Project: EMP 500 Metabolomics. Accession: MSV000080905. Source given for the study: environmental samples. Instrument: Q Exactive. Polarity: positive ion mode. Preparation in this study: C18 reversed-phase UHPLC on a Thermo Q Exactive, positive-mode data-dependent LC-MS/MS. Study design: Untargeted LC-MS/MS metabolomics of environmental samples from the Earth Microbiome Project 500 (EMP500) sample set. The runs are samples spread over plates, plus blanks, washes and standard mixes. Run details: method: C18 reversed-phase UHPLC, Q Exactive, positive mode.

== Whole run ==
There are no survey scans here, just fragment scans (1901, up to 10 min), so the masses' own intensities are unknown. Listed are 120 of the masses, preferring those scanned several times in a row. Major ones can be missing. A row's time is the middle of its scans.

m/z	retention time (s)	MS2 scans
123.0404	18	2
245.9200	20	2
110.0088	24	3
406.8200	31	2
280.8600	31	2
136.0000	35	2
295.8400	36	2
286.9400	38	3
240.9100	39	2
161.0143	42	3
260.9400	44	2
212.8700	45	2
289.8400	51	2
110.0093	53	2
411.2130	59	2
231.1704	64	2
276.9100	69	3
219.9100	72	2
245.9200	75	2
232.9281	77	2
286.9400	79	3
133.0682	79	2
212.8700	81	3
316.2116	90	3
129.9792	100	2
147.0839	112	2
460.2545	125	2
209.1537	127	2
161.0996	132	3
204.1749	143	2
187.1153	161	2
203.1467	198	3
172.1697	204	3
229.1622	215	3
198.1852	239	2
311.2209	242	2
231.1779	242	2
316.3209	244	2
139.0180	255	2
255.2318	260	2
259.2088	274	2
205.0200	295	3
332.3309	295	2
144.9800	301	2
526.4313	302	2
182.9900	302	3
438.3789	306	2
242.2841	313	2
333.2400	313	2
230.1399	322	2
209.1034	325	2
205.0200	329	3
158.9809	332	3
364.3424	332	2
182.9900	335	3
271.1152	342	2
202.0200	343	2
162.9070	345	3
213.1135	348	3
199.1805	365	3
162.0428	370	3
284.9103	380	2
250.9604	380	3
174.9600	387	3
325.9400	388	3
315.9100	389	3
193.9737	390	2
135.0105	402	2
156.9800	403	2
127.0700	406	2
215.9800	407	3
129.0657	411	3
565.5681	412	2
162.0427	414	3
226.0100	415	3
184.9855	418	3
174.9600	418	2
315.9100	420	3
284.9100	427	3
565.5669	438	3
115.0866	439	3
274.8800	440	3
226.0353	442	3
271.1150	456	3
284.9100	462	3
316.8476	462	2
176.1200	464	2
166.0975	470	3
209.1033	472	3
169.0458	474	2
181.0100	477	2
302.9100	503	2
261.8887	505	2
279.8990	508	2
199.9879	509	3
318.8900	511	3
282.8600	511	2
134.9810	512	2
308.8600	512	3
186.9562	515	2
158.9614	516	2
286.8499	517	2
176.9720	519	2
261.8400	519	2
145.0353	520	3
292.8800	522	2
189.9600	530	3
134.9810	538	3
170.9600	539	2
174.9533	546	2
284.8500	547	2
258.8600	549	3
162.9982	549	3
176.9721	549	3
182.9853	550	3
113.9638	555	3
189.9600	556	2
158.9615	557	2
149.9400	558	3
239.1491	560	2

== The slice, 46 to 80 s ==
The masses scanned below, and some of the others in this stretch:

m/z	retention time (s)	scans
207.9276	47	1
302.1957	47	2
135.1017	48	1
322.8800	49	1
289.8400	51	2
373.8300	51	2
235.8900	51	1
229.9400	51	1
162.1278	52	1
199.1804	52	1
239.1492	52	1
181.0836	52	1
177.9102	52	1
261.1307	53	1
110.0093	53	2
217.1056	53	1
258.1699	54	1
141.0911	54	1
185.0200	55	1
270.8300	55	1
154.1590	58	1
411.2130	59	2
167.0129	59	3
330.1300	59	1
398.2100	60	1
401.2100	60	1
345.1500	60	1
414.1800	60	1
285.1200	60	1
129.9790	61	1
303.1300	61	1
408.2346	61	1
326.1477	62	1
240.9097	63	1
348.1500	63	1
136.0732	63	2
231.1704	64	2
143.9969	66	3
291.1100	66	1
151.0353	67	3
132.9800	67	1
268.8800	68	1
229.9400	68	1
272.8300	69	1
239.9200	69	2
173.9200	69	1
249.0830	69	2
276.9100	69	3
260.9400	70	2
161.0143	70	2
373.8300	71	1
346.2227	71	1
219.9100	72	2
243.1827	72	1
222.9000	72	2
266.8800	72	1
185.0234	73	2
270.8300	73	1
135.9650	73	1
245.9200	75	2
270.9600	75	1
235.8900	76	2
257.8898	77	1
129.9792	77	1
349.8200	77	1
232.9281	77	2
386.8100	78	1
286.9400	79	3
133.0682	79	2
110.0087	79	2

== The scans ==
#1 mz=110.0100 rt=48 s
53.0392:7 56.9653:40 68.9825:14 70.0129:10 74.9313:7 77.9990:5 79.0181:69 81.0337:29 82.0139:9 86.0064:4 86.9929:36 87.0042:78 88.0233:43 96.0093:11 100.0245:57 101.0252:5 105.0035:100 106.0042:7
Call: Probably not a sample metabolite as such: magnesium adduct ion, MgC3H4NO2+.

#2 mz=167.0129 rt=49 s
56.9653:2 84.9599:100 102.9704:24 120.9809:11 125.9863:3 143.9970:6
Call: Reads as inorganic or metal-containing ion.

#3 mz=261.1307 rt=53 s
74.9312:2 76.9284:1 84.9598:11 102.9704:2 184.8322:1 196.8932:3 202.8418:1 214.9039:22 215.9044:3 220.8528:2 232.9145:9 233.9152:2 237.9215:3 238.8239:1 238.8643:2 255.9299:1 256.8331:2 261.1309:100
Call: Tentative composition C10H22NaO6+. Another ion of the same compound would help confirm this.

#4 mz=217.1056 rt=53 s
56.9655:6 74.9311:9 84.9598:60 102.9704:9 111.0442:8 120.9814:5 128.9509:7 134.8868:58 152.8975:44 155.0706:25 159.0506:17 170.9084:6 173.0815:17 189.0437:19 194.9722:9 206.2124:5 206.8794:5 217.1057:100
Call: Tentative composition C9H14N4NaO+. This scan alone may not settle the call.

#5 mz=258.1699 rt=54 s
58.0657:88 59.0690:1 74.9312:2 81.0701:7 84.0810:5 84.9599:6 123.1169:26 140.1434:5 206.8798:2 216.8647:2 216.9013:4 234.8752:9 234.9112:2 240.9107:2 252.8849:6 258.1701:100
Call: Peaks explained: 123.1169 C9H15+, 58.0657 C3H8N+. Likely formula C13H23NO4 ([M+H]+, ion C13H24NO4+).
Chance of each structure for C13H23NO4 [M+H]+:
- 4-oxo-4-(2,2,6,6-tetramethylpiperidin-4-yl)oxybutanoic acid, CC1(C)CC(OC(=O)CCC(=O)O)CC(C)(C)N1 (0.39)
- COC(=O)CC(=O)OC1CC(C)(C)NC(C)(C)C1 (0.07)
- not listed (0.54)

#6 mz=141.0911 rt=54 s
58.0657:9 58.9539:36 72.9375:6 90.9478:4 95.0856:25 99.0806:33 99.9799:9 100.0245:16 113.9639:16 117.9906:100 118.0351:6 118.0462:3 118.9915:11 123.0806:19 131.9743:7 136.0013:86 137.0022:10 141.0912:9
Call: Precursor loses H2O to 123.0806, C2H2O to 99.0806, CH2O2 to 95.0856. Fragments: 99.0806 C6H11O+, 95.0856 C7H11+. Likely formula C8H12O2 ([M+H]+, ion C8H13O2+). Some main peaks are unassigned, so the spectrum may be mixed.

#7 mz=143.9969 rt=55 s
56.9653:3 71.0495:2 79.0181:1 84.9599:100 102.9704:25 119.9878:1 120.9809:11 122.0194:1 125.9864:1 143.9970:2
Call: Reads as inorganic or metal-containing ion.

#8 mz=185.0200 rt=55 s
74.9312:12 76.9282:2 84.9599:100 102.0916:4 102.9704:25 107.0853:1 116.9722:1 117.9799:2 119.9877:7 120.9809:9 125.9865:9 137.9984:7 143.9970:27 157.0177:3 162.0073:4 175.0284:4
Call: Reads as inorganic or metal-containing ion.

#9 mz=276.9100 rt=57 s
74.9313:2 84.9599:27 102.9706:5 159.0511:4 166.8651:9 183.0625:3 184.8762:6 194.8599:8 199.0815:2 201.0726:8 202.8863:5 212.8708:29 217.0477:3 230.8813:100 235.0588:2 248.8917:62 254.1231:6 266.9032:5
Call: Reads as inorganic or metal-containing ion.

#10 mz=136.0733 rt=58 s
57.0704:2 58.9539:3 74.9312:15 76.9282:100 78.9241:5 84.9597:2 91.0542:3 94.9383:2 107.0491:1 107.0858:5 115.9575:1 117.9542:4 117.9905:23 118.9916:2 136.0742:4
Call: Ion formula C6H11NNaO+; adduct and structure open. Another ion of the same compound would help confirm this. Some main peaks are unassigned, so the spectrum may be mixed.

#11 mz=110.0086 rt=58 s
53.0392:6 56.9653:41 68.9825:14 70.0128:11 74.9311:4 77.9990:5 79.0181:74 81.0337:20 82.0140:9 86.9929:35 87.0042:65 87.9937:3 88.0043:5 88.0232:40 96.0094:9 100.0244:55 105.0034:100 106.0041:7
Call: Probably not a sample metabolite as such: magnesium adduct ion, MgC3H4NO2+.

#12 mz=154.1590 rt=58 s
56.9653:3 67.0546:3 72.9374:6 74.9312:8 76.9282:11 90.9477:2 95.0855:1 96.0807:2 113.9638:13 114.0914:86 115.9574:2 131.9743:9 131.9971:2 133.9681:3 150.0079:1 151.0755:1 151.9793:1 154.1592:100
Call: Tentative composition C10H20N+. Some main peaks are unassigned, so the spectrum may be mixed.

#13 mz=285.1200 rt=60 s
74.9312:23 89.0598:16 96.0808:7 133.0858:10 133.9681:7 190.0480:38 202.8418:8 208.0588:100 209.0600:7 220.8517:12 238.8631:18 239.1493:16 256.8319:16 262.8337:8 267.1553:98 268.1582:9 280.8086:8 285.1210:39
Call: Fragments with one fitting formula: 96.0808 C6H10N+, 89.0598 C4H9O2+. Commonly read as 89.0598 (polyethylene glycol unit), though other structures fit. Formula: undetermined. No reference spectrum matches.

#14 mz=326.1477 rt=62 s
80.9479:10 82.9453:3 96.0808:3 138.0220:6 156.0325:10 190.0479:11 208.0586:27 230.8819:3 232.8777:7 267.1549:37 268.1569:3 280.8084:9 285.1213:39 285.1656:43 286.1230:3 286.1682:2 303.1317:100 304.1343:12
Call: Tentative composition C13H25KN3O4+. Another ion of the same compound would help confirm this. Some main peaks are unassigned, so the spectrum may be mixed.

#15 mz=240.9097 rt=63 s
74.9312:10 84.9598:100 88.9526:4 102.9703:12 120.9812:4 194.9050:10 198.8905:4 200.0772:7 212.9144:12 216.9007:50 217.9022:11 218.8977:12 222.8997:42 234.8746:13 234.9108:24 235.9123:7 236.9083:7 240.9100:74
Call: Reads as inorganic or metal-containing ion.

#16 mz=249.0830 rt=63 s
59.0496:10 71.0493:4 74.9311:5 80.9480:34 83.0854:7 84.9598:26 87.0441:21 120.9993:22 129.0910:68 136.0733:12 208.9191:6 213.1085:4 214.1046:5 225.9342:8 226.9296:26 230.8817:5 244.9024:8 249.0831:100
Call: Fragments with one fitting formula: 87.0441 C4H7O2+, 83.0854 C6H11+, 71.0493 C4H7O+. Formula: undetermined. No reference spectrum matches.

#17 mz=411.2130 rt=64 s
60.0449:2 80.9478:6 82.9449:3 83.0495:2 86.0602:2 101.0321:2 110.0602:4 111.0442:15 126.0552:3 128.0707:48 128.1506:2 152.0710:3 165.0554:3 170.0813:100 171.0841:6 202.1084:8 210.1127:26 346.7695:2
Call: Formula candidates: C20H31N2O7+ 0.27. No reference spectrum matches.

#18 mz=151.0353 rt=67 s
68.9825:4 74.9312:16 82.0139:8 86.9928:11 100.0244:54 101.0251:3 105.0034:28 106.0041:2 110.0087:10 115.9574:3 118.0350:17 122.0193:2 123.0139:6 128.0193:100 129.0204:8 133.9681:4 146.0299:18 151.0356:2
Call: Probably not a sample metabolite as such: magnesium adduct ion, MgC5H7N2O2+.

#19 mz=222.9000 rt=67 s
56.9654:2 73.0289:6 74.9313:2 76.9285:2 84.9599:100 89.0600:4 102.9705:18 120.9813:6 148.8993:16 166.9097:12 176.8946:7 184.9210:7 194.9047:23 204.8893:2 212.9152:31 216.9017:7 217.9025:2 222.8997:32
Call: Reads as inorganic or metal-containing ion.

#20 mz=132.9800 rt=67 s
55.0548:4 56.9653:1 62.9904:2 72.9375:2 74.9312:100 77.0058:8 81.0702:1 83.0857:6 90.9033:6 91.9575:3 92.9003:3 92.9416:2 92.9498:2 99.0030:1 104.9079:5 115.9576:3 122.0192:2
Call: Reads as inorganic or metal-containing ion.

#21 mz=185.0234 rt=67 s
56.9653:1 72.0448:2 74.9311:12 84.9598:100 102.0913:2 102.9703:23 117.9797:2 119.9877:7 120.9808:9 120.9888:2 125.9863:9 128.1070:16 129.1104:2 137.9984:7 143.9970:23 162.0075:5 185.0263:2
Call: Probably not a sample metabolite as such: calcium adduct ion, CaC5H9N2O3+.

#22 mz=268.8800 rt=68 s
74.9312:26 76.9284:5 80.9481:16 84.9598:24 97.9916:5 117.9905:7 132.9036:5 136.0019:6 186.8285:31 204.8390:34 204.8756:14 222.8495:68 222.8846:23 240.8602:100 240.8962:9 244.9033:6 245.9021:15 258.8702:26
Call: Reads as inorganic or metal-containing ion.

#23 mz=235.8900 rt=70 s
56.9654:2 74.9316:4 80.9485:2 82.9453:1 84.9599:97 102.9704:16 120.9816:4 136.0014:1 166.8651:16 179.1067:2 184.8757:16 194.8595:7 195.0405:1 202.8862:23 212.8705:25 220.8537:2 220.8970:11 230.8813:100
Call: Reads as inorganic or metal-containing ion.

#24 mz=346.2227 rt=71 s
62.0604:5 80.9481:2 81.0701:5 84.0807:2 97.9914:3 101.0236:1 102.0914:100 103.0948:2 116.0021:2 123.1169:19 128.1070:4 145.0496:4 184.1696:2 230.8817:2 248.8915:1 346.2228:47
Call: Fragments: 123.1169 C9H15+, 102.0914 C5H12NO+, 81.0701 C6H9+, 62.0604 C2H8NO+. Likely formula C17H31NO6 ([M+H]+, ion C17H32NO6+).
Chance of each structure for C17H31NO6 [M+H]+:
- CC1(C)CC(OC(=O)CCC(=O)OCCO)CC(C)(C)N1CCO (in silico) (0.16)
- CC1(C)CC(OCCOC(=O)CCC(=O)O)CC(C)(C)N1CCO (in silico) (0.05)
- not listed (0.79)

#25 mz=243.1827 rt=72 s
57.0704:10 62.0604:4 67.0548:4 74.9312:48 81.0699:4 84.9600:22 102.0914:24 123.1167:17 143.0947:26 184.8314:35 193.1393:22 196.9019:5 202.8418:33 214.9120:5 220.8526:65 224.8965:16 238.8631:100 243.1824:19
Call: Fragments with one fitting formula: 123.1167 C9H15+, 57.0704 C4H9+. Formula: undetermined. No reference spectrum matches.

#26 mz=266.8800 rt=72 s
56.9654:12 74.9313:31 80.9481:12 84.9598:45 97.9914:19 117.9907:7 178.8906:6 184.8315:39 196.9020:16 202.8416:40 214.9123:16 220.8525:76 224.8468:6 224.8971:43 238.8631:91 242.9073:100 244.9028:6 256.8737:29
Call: Reads as inorganic or metal-containing ion.

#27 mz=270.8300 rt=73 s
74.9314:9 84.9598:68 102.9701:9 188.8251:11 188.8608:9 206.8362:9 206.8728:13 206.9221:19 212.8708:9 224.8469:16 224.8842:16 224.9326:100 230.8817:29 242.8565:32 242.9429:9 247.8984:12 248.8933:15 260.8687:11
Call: Reads as inorganic or metal-containing ion.

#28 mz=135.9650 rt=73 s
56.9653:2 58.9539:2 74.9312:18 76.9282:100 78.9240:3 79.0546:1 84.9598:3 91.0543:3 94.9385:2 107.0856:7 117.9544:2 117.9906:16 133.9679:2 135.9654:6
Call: Reads as inorganic or metal-containing ion.

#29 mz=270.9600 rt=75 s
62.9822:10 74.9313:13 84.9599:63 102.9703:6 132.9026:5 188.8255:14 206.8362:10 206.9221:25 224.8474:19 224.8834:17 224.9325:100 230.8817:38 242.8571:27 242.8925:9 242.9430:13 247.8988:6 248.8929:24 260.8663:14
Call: Reads as inorganic or metal-containing ion.

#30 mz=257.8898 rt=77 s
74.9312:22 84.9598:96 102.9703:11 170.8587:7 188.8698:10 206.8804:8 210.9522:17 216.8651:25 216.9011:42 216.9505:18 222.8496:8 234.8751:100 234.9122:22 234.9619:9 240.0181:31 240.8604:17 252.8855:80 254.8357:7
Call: Reads as inorganic or metal-containing ion.

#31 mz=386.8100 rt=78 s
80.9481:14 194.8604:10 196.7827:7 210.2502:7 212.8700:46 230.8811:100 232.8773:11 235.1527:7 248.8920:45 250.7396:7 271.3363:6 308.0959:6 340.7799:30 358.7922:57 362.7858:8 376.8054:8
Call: Reads as inorganic or metal-containing ion.

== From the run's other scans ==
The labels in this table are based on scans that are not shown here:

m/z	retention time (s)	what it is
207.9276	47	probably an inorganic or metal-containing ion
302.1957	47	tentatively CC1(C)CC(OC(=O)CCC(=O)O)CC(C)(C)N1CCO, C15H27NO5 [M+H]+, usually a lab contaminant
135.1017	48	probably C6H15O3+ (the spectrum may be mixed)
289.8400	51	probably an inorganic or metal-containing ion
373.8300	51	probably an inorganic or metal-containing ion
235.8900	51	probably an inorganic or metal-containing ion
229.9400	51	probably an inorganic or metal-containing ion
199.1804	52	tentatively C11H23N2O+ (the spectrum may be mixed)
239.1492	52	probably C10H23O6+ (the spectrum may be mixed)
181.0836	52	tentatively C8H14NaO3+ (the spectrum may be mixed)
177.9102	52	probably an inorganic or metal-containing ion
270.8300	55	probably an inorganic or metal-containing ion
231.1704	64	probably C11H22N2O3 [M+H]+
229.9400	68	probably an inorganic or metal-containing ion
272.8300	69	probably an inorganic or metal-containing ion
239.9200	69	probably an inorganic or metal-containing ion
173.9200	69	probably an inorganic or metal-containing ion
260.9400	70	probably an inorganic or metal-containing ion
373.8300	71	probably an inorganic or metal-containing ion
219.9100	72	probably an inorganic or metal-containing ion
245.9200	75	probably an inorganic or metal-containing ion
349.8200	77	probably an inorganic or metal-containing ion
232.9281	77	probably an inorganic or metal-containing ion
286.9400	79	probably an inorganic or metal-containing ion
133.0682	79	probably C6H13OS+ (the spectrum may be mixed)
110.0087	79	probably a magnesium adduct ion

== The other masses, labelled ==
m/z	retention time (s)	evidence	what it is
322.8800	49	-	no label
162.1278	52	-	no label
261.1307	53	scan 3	tentatively C10H22NaO6+
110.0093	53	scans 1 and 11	probably a magnesium adduct ion
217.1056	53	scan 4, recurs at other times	tentatively C9H14N4NaO+ (perhaps background, or a peak's tail)
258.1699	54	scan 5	probably C13H23NO4 [M+H]+
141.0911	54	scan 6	probably C8H12O2 [M+H]+ (the spectrum may be mixed)
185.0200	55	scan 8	probably an inorganic or metal-containing ion
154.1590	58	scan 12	tentatively C10H20N+ (the spectrum may be mixed)
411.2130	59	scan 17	no label
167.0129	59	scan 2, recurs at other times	probably an inorganic or metal-containing ion (perhaps background, or a peak's tail)
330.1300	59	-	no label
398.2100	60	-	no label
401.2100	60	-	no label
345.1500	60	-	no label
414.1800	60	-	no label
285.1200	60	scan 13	no label
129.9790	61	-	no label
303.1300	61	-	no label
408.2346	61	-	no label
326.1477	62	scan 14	tentatively C13H25KN3O4+ (the spectrum may be mixed)
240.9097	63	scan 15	probably an inorganic or metal-containing ion
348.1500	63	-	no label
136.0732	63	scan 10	probably C6H11NNaO+ (the spectrum may be mixed)
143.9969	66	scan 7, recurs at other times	probably an inorganic or metal-containing ion (perhaps background, or a peak's tail)
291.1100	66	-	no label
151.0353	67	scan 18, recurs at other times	probably a magnesium adduct ion (perhaps background, or a peak's tail)
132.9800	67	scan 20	probably an inorganic or metal-containing ion
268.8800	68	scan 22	probably an inorganic or metal-containing ion
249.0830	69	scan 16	no label
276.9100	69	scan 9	probably an inorganic or metal-containing ion
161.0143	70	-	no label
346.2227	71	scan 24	probably C17H31NO6 [M+H]+
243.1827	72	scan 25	no label
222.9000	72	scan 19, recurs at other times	probably an inorganic or metal-containing ion (perhaps background, or a peak's tail)
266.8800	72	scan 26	probably an inorganic or metal-containing ion
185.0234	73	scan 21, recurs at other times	probably a calcium adduct ion (perhaps background, or a peak's tail)
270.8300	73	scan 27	probably an inorganic or metal-containing ion
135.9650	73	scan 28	probably an inorganic or metal-containing ion
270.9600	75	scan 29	probably an inorganic or metal-containing ion
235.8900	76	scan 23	probably an inorganic or metal-containing ion
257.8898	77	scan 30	probably an inorganic or metal-containing ion
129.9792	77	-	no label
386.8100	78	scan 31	probably an inorganic or metal-containing ion